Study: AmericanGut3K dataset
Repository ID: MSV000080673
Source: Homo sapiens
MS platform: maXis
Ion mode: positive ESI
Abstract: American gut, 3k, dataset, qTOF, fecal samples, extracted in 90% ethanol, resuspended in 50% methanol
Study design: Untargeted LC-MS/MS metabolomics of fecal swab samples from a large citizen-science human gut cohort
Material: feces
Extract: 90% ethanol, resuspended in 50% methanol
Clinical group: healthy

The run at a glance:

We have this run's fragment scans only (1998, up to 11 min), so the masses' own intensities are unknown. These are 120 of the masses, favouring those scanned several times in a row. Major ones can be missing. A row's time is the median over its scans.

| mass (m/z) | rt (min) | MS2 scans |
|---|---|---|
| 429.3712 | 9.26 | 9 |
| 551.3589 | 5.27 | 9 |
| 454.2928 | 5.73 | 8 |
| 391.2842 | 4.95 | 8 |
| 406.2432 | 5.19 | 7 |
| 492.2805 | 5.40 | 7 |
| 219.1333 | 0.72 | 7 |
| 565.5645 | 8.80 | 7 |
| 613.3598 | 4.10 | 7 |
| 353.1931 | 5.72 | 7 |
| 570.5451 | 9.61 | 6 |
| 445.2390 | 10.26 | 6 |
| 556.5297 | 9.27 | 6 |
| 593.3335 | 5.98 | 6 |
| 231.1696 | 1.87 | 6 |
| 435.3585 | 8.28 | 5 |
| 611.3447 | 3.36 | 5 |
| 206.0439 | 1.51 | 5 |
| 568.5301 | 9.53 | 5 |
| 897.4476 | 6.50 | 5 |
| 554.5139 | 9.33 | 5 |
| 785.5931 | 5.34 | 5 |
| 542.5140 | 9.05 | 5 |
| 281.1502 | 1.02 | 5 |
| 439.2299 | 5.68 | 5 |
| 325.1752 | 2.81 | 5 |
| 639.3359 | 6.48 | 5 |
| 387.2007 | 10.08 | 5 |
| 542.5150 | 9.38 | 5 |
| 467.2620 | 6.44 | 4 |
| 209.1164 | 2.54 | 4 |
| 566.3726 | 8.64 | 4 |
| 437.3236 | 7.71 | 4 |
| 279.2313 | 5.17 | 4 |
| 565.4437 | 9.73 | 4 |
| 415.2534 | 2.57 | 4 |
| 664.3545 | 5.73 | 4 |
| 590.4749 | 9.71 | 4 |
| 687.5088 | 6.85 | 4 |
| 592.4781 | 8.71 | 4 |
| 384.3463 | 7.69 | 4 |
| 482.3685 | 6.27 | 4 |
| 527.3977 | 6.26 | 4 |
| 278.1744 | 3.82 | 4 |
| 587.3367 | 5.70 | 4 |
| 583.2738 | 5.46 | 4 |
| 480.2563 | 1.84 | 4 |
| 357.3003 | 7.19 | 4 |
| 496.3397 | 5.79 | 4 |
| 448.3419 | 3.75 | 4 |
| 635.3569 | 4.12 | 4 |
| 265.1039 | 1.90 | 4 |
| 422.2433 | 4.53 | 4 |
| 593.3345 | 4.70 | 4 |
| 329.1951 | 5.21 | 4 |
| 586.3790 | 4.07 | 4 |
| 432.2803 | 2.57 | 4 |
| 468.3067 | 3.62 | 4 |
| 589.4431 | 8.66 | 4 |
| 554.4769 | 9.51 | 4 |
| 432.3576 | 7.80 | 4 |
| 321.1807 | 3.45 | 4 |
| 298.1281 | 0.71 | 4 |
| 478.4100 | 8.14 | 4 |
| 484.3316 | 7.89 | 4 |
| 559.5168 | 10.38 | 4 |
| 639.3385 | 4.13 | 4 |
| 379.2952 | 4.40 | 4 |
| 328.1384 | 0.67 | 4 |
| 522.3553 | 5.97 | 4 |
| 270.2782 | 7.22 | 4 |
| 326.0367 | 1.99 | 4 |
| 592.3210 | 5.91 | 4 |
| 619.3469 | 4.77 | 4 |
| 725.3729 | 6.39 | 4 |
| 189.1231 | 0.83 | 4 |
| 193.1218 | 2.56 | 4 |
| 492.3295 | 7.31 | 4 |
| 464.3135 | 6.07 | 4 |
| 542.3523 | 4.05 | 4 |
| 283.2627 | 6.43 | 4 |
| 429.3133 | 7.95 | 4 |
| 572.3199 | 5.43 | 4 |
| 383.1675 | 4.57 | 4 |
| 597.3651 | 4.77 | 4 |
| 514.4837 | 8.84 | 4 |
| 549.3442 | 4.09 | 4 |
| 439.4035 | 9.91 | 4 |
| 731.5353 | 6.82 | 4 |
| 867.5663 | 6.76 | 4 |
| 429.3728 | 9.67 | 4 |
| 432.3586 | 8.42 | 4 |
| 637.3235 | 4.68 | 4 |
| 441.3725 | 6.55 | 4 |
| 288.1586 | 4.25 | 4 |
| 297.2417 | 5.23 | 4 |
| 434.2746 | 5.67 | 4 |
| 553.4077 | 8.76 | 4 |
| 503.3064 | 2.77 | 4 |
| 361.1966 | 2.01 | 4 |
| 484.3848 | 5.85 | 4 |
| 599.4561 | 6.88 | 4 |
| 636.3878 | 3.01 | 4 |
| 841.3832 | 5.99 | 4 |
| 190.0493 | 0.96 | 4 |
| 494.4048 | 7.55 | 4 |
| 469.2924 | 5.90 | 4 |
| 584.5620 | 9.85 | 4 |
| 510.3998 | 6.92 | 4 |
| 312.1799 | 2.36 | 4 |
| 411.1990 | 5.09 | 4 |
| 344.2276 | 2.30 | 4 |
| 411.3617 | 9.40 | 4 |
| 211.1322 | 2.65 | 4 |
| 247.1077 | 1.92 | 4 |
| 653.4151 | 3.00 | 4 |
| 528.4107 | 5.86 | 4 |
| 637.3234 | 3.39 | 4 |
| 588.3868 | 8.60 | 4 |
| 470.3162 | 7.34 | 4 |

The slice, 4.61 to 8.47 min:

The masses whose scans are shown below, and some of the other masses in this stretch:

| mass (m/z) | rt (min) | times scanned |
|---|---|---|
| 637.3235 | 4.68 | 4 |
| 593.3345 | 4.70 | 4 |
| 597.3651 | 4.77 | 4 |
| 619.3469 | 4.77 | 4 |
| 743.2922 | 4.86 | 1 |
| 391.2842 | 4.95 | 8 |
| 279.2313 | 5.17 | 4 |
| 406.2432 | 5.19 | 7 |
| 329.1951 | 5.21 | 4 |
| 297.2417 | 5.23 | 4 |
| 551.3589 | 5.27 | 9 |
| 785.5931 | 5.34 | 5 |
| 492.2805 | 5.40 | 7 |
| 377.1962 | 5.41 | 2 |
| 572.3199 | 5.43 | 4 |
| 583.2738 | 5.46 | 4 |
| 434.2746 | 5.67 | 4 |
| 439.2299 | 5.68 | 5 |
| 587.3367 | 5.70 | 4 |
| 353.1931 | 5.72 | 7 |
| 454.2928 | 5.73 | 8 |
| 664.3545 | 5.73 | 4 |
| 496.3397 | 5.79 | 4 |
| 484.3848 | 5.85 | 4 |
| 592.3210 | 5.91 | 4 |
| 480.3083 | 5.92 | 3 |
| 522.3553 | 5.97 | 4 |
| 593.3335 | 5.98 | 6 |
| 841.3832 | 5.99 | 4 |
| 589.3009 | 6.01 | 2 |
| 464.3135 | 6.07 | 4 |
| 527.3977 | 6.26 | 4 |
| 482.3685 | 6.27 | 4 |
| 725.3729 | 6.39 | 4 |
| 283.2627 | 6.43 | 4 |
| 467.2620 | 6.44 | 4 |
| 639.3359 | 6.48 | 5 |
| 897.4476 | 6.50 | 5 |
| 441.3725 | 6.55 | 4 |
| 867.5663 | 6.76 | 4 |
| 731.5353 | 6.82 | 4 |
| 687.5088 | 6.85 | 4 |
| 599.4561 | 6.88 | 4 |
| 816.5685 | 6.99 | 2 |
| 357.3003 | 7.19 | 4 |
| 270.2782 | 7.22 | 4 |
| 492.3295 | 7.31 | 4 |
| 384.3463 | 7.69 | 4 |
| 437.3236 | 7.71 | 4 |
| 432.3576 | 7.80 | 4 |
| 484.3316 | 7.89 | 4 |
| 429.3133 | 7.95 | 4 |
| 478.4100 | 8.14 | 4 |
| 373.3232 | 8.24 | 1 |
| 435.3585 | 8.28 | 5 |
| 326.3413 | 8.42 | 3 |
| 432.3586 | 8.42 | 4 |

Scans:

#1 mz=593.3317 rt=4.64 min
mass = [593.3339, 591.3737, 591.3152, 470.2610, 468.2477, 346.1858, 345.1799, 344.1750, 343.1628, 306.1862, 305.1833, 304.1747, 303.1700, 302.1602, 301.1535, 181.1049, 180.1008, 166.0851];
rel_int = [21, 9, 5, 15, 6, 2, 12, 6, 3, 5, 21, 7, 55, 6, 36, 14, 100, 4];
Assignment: Tentatively Urobilinogen, CCC1=C(C)C(Cc2[nH]c(Cc3[nH]c(CC4NC(=O)C(C)=C4CC)c(C)c3CCC(=O)O)c(CCC(=O)O)c2C)NC1=O (C33H44N4O6, [M+H]+). Confidence 0.56. Class: Tetrapyrroles and derivatives.
Assigned peaks:
166.0851: C9H12NO2+
180.1008: C10H14NO2+
301.1535: C17H21N2O3+
302.1602: C14H24NO6+
303.1700: C17H23N2O3+
305.1833: C17H25N2O3+
344.1750: C22H22N3O+
345.1799: C19H25N2O4+
468.2477: C26H34N3O5+
470.2610: C26H36N3O5+
593.3339: C33H45N4O6+ precursor
Possible structures for C33H44N4O6 [M+H]+ (probability):
Urobilinogen, CCC1=C(C)C(Cc2[nH]c(Cc3[nH]c(CC4NC(=O)C(C)=C4CC)c(C)c3CCC(=O)O)c(CCC(=O)O)c2C)NC1=O (56%)
other (44%)

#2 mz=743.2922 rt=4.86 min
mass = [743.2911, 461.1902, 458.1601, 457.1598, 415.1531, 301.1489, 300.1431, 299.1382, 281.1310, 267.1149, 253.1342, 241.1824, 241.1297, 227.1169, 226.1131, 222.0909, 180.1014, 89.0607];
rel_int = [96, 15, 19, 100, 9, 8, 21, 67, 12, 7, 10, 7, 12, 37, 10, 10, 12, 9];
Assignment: Tentative composition C39H43N4O11+. Confidence 0.61.
Assigned peaks:
180.1014: C10H14NO2+
222.0909: C15H12NO+
227.1169: C14H15N2O+
267.1149: C21H15+
281.1310: C22H17+
299.1382: C17H19N2O3+
461.1902: C23H29N2O8+
743.2911: C39H43N4O11+ precursor

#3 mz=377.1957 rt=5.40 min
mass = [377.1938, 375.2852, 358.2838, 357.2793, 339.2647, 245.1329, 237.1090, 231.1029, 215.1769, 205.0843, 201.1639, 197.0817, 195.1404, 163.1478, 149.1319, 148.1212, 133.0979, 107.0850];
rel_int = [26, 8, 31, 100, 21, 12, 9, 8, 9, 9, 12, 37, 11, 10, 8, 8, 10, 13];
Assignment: Tentative composition C21H29O6+. Much of the strong signal is not assigned to this ion.

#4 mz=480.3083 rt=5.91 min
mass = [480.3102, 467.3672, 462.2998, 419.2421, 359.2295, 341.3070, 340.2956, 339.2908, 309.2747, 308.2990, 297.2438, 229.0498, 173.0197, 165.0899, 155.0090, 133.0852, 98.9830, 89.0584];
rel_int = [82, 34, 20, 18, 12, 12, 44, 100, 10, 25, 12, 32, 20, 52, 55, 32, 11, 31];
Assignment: lysophosphatidylethanolamine; LPE 18:1; C23H46NO7P; [M+H]+.
Assigned peaks:
89.0584: C4H9O2+
98.9830: H4O4P+
133.0852: C6H13O3+
155.0090: C3H8O5P+
165.0899: C10H13O2+
173.0197: C3H10O6P+
297.2438: C21H31N+•
480.3102: C23H47NO7P+ precursor

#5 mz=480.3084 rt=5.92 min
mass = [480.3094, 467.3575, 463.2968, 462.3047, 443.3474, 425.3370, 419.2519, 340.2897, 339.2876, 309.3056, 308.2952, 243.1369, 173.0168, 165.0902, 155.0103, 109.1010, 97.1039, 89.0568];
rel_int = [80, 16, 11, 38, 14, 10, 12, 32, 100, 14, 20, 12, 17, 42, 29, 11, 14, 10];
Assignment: Level 3: LPE 18:1 | C23H46NO7P | [M+H]+.
Assigned peaks:
109.1010: C8H13+
155.0103: C3H8O5P+
165.0902: C10H13O2+
243.1369: C16H19O2+
308.2952: C20H38NO+
339.2876: C21H39O3+
419.2519: C21H40O6P+ (C2H7NO lost)
480.3094: C23H47NO7P+ precursor

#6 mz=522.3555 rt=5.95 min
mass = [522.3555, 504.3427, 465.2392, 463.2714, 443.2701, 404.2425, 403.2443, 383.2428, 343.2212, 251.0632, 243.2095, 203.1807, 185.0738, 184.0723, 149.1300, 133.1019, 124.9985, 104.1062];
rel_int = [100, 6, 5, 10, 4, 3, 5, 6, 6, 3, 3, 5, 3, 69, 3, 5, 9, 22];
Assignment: [M+H]+ of LPC 18:1, C26H52NO7P (rule-based lipid annotation).
Assigned peaks:
104.1062: C5H14NO+
124.9985: C2H6O4P+
184.0723: C5H15NO4P+
243.2095: C18H27+
343.2212: C15H36O6P+
504.3427: C26H51NO6P+ (H2O lost)
522.3555: C26H53NO7P+ precursor

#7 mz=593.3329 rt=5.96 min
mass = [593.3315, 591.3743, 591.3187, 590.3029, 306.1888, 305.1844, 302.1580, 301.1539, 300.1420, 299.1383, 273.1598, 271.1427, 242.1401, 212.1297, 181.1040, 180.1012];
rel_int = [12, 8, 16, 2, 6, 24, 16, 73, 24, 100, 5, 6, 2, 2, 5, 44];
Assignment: Ion C33H45N4O6+, likely [M+H]+ of C33H44N4O6; structure open. Confidence 0.98. Class: Tetrapyrroles and derivatives.
Assigned peaks:
180.1012: C10H14NO2+
271.1427: C16H19N2O2+
273.1598: C16H21N2O2+
299.1383: C17H19N2O3+
301.1539: C17H21N2O3+
305.1844: C17H25N2O3+
593.3315: C33H45N4O6+ precursor

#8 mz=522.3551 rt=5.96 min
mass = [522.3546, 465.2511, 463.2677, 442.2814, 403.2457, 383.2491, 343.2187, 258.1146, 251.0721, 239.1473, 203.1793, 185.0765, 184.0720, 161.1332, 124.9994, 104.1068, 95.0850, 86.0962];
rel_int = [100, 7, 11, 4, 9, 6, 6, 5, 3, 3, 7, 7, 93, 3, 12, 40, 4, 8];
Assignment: Level 3: LPC 18:1 | C26H52NO7P | [M+H]+. Double-bond position and branching are not determined.
Assigned peaks:
86.0962: C5H12N+
104.1068: C5H14NO+
124.9994: C2H6O4P+
184.0720: C5H15NO4P+
203.1793: C15H23+
522.3546: C26H53NO7P+ precursor

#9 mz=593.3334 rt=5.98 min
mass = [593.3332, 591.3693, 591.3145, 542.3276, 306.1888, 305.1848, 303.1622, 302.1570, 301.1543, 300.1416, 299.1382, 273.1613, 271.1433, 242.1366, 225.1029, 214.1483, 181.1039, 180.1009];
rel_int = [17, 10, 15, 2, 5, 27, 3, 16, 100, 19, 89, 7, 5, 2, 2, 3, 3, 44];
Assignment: Ion C33H45N4O6+, likely [M+H]+ of C33H44N4O6; structure open. Confidence 0.98. Class: Tetrapyrroles and derivatives.
Assigned peaks:
180.1009: C10H14NO2+
271.1433: C16H19N2O2+
273.1613: C21H21+
299.1382: C17H19N2O3+
301.1543: C17H21N2O3+
305.1848: C17H25N2O3+
593.3332: C33H45N4O6+ precursor

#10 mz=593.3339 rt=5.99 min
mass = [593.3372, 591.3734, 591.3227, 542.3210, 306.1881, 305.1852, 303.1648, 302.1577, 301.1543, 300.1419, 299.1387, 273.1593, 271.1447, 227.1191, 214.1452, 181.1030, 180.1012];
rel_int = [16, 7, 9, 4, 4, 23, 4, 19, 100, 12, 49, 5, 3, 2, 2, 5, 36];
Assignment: Ion C33H45N4O6+, likely [M+H]+ of C33H44N4O6; structure open. Confidence 0.98. Class: Tetrapyrroles and derivatives.
Assigned peaks:
180.1012: C10H14NO2+
273.1593: C16H21N2O2+
299.1387: C17H19N2O3+
301.1543: C17H21N2O3+
305.1852: C17H25N2O3+
593.3372: C33H45N4O6+ precursor

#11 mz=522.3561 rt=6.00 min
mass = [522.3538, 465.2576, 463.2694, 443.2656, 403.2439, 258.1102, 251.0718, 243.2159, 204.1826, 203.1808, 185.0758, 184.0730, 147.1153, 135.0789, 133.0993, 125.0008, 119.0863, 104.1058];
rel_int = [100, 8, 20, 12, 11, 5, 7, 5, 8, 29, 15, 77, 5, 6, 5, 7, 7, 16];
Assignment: Level 3: LPC 18:1 | C26H52NO7P | [M+H]+. The chain is known only by its carbons and double bonds.
Assigned peaks:
104.1058: C5H14NO+
135.0789: C9H11O+
147.1153: C11H15+
184.0730: C5H15NO4P+
522.3538: C26H53NO7P+ precursor

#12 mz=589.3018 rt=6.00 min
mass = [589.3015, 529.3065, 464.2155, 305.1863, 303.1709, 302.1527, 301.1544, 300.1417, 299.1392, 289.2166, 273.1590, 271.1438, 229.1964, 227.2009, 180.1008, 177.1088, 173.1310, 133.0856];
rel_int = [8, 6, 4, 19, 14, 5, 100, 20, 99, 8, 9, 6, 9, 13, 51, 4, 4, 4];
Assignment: Ion C33H41N4O6+, likely [M+H]+ of C33H40N4O6; structure open. Confidence 0.94.
Assigned peaks:
173.1310: C13H17+
180.1008: C10H14NO2+
227.2009: C14H27O2+
271.1438: C16H19N2O2+
273.1590: C16H21N2O2+
289.2166: C19H29O2+
299.1392: C17H19N2O3+
301.1544: C17H21N2O3+
302.1527: C21H20NO+
303.1709: C20H21N3+•
305.1863: C17H25N2O3+
464.2155: C26H30N3O5+
589.3015: C33H41N4O6+ precursor

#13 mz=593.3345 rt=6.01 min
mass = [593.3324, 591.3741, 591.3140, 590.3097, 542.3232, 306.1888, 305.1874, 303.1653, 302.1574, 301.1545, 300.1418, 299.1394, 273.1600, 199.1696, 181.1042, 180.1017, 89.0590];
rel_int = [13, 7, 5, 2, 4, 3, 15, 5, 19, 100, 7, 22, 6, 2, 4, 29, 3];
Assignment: Ion C33H45N4O6+, likely [M+H]+ of C33H44N4O6; structure open. Confidence 0.98. Class: Tetrapyrroles and derivatives.
Assigned peaks:
180.1017: C10H14NO2+
273.1600: C16H21N2O2+
301.1545: C17H21N2O3+
303.1653: C12H23N4O5+
305.1874: C22H25O+
593.3324: C33H45N4O6+ precursor

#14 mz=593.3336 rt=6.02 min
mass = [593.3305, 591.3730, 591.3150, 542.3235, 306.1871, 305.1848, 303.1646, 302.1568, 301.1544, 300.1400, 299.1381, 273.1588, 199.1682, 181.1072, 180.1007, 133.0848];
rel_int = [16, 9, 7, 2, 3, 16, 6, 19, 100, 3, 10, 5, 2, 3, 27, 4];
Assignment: Ion C33H45N4O6+, likely [M+H]+ of C33H44N4O6; structure open. Confidence 0.96. Class: Tetrapyrroles and derivatives.
Assigned peaks:
180.1007: C10H14NO2+
273.1588: C16H21N2O2+
299.1381: C17H19N2O3+
301.1544: C17H21N2O3+
303.1646: C12H23N4O5+
305.1848: C17H25N2O3+
593.3305: C33H45N4O6+ precursor
Possible structures for C33H44N4O6 [M+H]+ (probability):
Urobilinogen, CCC1=C(C)C(Cc2[nH]c(Cc3[nH]c(CC4NC(=O)C(C)=C4CC)c(C)c3CCC(=O)O)c(CCC(=O)O)c2C)NC1=O (45%)
other (55%)

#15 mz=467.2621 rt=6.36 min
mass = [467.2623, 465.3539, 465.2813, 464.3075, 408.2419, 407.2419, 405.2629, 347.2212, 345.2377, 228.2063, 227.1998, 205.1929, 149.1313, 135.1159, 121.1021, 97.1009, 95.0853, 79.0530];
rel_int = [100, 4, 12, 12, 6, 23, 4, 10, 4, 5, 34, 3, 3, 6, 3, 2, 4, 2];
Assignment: Ion C23H40NaO8+, likely [M+Na]+ of C23H40O8; structure open. Confidence 0.92.
Assigned peaks:
79.0530: C6H7+
95.0853: C7H11+
97.1009: C7H13+
135.1159: C10H15+
149.1313: C11H17+
227.1998: C14H27O2+
345.2377: C20H34NaO3+
347.2212: C21H31O4+
407.2419: C23H35O6+
467.2623: C23H40NaO8+ precursor

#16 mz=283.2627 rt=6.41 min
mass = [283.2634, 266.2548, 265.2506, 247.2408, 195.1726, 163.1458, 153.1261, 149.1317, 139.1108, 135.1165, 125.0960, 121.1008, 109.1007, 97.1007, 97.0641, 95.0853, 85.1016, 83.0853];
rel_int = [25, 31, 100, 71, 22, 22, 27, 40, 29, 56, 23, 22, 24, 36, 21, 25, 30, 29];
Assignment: Composition C18H35O2+; not identified further. Confidence 1.00.
Assigned peaks:
83.0853: C6H11+
85.1016: C6H13+
95.0853: C7H11+
97.0641: C6H9O+
97.1007: C7H13+
109.1007: C8H13+
121.1008: C9H13+
125.0960: C8H13O+
135.1165: C10H15+
139.1108: C9H15O+
149.1317: C11H17+
153.1261: C10H17O+
195.1726: C13H23O+ (C5H12O lost)
247.2408: C18H31+ (2 H2O lost)
265.2506: C18H33O+ (H2O lost)
283.2634: C18H35O2+ precursor

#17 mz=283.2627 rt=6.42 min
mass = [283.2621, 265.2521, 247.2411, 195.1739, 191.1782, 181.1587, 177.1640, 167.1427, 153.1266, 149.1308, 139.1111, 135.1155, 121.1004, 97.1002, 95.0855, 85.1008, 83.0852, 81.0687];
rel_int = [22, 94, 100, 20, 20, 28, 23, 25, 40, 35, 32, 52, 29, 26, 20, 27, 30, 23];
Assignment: Composition C18H35O2+; not identified further. Confidence 1.00.
Assigned peaks:
81.0687: C6H9+
83.0852: C6H11+
85.1008: C6H13+
95.0855: C7H11+
97.1002: C7H13+
121.1004: C9H13+
135.1155: C10H15+
139.1111: C9H15O+
149.1308: C11H17+
153.1266: C10H17O+
167.1427: C11H19O+
181.1587: C12H21O+
195.1739: C13H23O+ (C5H12O lost)
247.2411: C18H31+ (2 H2O lost)
265.2521: C18H33O+ (H2O lost)
283.2621: C18H35O2+ precursor

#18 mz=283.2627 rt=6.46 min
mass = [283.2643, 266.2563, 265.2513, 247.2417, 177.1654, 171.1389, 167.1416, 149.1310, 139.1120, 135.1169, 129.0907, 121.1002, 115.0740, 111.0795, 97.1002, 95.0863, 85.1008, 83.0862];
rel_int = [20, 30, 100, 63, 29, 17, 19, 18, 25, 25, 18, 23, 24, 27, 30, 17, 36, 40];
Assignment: Composition C18H35O2+; not identified further. Confidence 1.00.
Assigned peaks:
85.1008: C6H13+
97.1002: C7H13+
111.0795: C7H11O+
115.0740: C6H11O2+
121.1002: C9H13+
129.0907: C7H13O2+
135.1169: C10H15+
139.1120: C9H15O+
149.1310: C11H17+
167.1416: C11H19O+
247.2417: C18H31+ (2 H2O lost)
265.2513: C18H33O+ (H2O lost)
283.2643: C18H35O2+ precursor

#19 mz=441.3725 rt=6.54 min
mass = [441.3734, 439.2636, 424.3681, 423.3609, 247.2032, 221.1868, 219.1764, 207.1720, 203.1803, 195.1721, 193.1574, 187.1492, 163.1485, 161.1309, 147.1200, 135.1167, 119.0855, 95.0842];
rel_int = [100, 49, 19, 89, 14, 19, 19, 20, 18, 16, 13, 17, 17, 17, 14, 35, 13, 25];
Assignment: Composition C30H49O2+; not identified further. Confidence 1.00.
Assigned peaks:
95.0842: C7H11+
119.0855: C9H11+
135.1167: C10H15+
161.1309: C12H17+
193.1574: C13H21O+
195.1721: C13H23O+
207.1720: C14H23O+
247.2032: C17H27O+
423.3609: C30H47O+ (H2O lost)
424.3681: C30H48O+•
441.3734: C30H49O2+ precursor
Possible structures (probability):
Soyaspongenol C, CC1(C)C=CC2(C)CCC3(C)C(=CCC4C5(C)CCC(O)C(C)(CO)C5CCC43C)C2C1 as [M+H]+ (7%)
Protopanaxatriol, CC(C)=CCCC(C)(O)C1CCC2(C)C1C(O)CC1C3(C)CCC(O)C(C)(C)C3C(O)CC12C as [M+H-2H2O]+ (7%)
allobetulone, CC1(C)CCC23CCC4(C)C(CCC5C6(C)CCC(=O)C(C)(C)C6CCC54C)C2C1OC3 as [M+H]+ (5%)
Karounidiol, CC1(CO)CCC2(C)CCC3(C)C4=CCC5C(C)(CCC(O)C5(C)C)C4=CCC3(C)C2C1 as [M+H]+ (3%)
other (78%)

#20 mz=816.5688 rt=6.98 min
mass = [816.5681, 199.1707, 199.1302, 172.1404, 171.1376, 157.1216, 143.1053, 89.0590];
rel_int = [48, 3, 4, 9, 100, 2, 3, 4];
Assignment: Ion C40H82NO15+, likely [M+NH4]+ of C40H78O15; structure open. Confidence 0.97.
Assigned peaks:
171.1376: C10H19O2+
816.5681: C40H82NO15+ precursor
Possible structures for C40H78O15 [M+NH4]+ (probability):
CCCCCCCC(=O)OCCOCCOCCOCCOCCOCCOCCOCCOCCOCCOCCOCCOC(=O)CCCCCCC (43%)
CCCCCCCCCC(=O)OCCOCCOCCOCCOCCOCCOCCOCCOCCOCCOCCOCCOC(=O)CCCCC (12%)
CCCCC(CC)C(=O)OCCOCCOCCOCCOCCOCCOCCOCCOCCOCCOCCOCCOC(=O)C(CC)CCCC (11%)
CCCCCCCC(=O)OCCOCCOCCOCCOCCOCCOCCOCCOCCOCCOCCOCCOC(=O)C(CC)CCCC (9%)
other (25%)

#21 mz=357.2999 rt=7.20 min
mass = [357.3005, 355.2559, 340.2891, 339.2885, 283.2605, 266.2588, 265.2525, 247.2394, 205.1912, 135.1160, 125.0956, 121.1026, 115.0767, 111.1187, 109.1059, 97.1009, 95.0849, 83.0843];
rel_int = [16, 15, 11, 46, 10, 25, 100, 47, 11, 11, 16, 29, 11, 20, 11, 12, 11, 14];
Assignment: Ion C21H41O4+, likely [M+H]+ of C21H40O4; structure open. Confidence 0.78.
Assigned peaks:
83.0843: C6H11+
95.0849: C7H11+
97.1009: C7H13+
125.0956: C8H13O+
135.1160: C10H15+
247.2394: C18H31+
265.2525: C18H33O+ (C3H8O3 lost)
283.2605: C18H35O2+ (C3H6O2 lost)
339.2885: C21H39O3+ (H2O lost)
357.3005: C21H41O4+ precursor

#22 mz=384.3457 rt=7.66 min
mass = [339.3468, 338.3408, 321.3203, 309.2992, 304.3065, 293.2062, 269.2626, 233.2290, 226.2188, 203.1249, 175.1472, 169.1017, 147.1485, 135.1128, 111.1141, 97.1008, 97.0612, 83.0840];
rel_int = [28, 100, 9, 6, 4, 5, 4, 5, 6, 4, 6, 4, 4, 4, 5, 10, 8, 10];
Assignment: Composition C23H46NO3+; not identified further. Confidence 0.92.
Assigned peaks:
97.1008: C7H13+
175.1472: C13H19+
338.3408: C22H44NO+ (CH2O2 lost)
Possible structures for C23H45NO3 [M+H]+ (probability):
Serinolamide A, CCCCCCCCCCCCCC=CCCC(=O)N(C)C(CO)COC (7%)
5-(octadecylamino)-5-oxopentanoic acid, CCCCCCCCCCCCCCCCCCNC(=O)CCCC(=O)O (4%)
other (89%)

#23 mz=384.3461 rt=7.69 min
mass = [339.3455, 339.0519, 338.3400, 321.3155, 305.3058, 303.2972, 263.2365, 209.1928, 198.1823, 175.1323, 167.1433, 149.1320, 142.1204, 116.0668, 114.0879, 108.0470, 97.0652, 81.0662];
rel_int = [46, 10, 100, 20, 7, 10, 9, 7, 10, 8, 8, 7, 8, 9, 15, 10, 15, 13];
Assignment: Composition C23H46NO3+; not identified further. Confidence 0.97.
Assigned peaks:
97.0652: C6H9O+
149.1320: C11H17+
167.1433: C11H19O+
175.1323: C9H19O3+
321.3155: C22H41O+ (CH5NO2 lost)
338.3400: C22H44NO+ (CH2O2 lost)

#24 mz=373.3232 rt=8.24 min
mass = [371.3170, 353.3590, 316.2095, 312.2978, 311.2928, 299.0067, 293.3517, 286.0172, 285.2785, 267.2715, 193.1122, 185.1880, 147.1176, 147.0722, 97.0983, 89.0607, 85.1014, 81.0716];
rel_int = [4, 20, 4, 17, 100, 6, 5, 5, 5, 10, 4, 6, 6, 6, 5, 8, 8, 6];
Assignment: Tentative formulas, best first: C22H46O2P+ 0.24. Small ions: 85.1014 C6H13+.

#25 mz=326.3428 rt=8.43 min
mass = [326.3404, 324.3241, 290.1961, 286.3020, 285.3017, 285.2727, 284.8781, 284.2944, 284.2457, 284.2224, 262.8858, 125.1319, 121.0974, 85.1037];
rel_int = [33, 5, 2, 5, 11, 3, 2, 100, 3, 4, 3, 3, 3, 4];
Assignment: Ion C21H44NO+, likely [M+H]+ of C21H43NO; structure open. Confidence 0.95. Class: Fatty Acyls.
Assigned peaks:
284.2944: C18H38NO+ (C3H6 lost)
326.3404: C21H44NO+ precursor
Possible structures for C21H43NO [M+H]+ (probability):
N-propan-2-yloctadecanamide, CCCCCCCCCCCCCCCCCC(=O)NC(C)C (33%)
16-methyl-N-propan-2-ylheptadecanamide, CC(C)CCCCCCCCCCCCCCC(=O)NC(C)C (3%)
other (64%)

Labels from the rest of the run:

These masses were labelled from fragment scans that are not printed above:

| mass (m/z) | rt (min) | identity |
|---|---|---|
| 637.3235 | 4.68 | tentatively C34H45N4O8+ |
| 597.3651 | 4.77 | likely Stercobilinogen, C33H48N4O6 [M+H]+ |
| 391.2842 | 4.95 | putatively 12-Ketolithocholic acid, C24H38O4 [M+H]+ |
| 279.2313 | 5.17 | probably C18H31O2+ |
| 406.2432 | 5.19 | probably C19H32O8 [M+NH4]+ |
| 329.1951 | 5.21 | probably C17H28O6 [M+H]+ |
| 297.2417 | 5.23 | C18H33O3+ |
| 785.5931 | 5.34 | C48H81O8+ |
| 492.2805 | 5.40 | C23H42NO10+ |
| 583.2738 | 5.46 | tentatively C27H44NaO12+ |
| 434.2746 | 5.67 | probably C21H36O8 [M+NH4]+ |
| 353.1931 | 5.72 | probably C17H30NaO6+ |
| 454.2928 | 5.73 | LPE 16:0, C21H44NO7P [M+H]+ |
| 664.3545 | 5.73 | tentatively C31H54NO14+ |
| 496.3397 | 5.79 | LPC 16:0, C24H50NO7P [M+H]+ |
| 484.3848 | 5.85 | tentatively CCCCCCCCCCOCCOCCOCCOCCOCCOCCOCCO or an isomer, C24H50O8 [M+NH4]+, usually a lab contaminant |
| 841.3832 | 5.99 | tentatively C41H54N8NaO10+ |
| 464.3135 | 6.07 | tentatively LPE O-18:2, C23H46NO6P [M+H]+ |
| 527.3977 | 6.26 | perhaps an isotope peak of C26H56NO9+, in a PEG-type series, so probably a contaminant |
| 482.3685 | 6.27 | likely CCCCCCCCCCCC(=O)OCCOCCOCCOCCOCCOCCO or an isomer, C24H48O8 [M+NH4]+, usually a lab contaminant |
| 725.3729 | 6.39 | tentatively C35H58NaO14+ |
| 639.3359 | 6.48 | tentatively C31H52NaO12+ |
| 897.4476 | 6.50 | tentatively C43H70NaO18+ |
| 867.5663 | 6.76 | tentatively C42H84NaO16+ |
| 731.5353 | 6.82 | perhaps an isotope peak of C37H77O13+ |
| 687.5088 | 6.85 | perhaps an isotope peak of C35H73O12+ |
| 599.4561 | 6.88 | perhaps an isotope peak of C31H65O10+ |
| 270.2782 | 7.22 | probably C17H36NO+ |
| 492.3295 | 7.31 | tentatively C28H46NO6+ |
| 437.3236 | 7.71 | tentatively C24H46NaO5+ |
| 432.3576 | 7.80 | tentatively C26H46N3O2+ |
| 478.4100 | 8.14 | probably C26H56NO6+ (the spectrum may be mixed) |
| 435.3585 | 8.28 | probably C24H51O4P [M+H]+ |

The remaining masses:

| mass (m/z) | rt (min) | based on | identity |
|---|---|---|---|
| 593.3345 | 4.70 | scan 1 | tentatively Urobilinogen, C33H44N4O6 [M+H]+ |
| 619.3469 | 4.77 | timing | probably [M+Na]+ of the molecule that gives 597.3651 (likely Stercobilinogen) |
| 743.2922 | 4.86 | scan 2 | tentatively C39H43N4O11+ |
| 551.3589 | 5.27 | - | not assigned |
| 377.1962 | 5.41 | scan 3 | tentatively C21H29O6+ (the spectrum may be mixed) |
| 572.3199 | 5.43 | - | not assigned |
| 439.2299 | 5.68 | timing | probably [M+Na]+ of the molecule that gives 434.2746 (C21H36O8) |
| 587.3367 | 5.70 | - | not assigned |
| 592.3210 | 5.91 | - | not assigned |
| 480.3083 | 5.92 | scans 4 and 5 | LPE 18:1, C23H46NO7P [M+H]+ |
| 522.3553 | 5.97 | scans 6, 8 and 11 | LPC 18:1, C26H52NO7P [M+H]+ |
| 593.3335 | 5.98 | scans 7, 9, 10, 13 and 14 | probably C33H44N4O6 [M+H]+ |
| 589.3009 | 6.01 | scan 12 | probably C33H40N4O6 [M+H]+ |
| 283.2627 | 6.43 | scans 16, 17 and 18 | C18H35O2+ |
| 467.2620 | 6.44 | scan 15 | probably C23H40O8 [M+Na]+ |
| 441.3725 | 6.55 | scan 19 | C30H49O2+ |
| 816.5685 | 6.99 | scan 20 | probably C40H78O15 [M+NH4]+ |
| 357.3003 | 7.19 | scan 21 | probably C21H40O4 [M+H]+ |
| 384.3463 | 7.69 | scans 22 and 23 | C23H46NO3+ |
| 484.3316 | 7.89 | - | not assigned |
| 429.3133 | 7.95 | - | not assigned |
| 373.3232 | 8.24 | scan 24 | not assigned |
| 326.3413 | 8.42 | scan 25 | probably C21H43NO [M+H]+ |
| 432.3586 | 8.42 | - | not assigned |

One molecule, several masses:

- At 4.77 min, 2 masses probably come from one molecule, likely Stercobilinogen (C33H48N4O6): 597.3651 [M+H]+ and 619.3469 [M+Na]+.
- At 5.67 min, 2 masses probably come from one molecule, C21H36O8: 434.2746 [M+NH4]+ and 439.2299 [M+Na]+.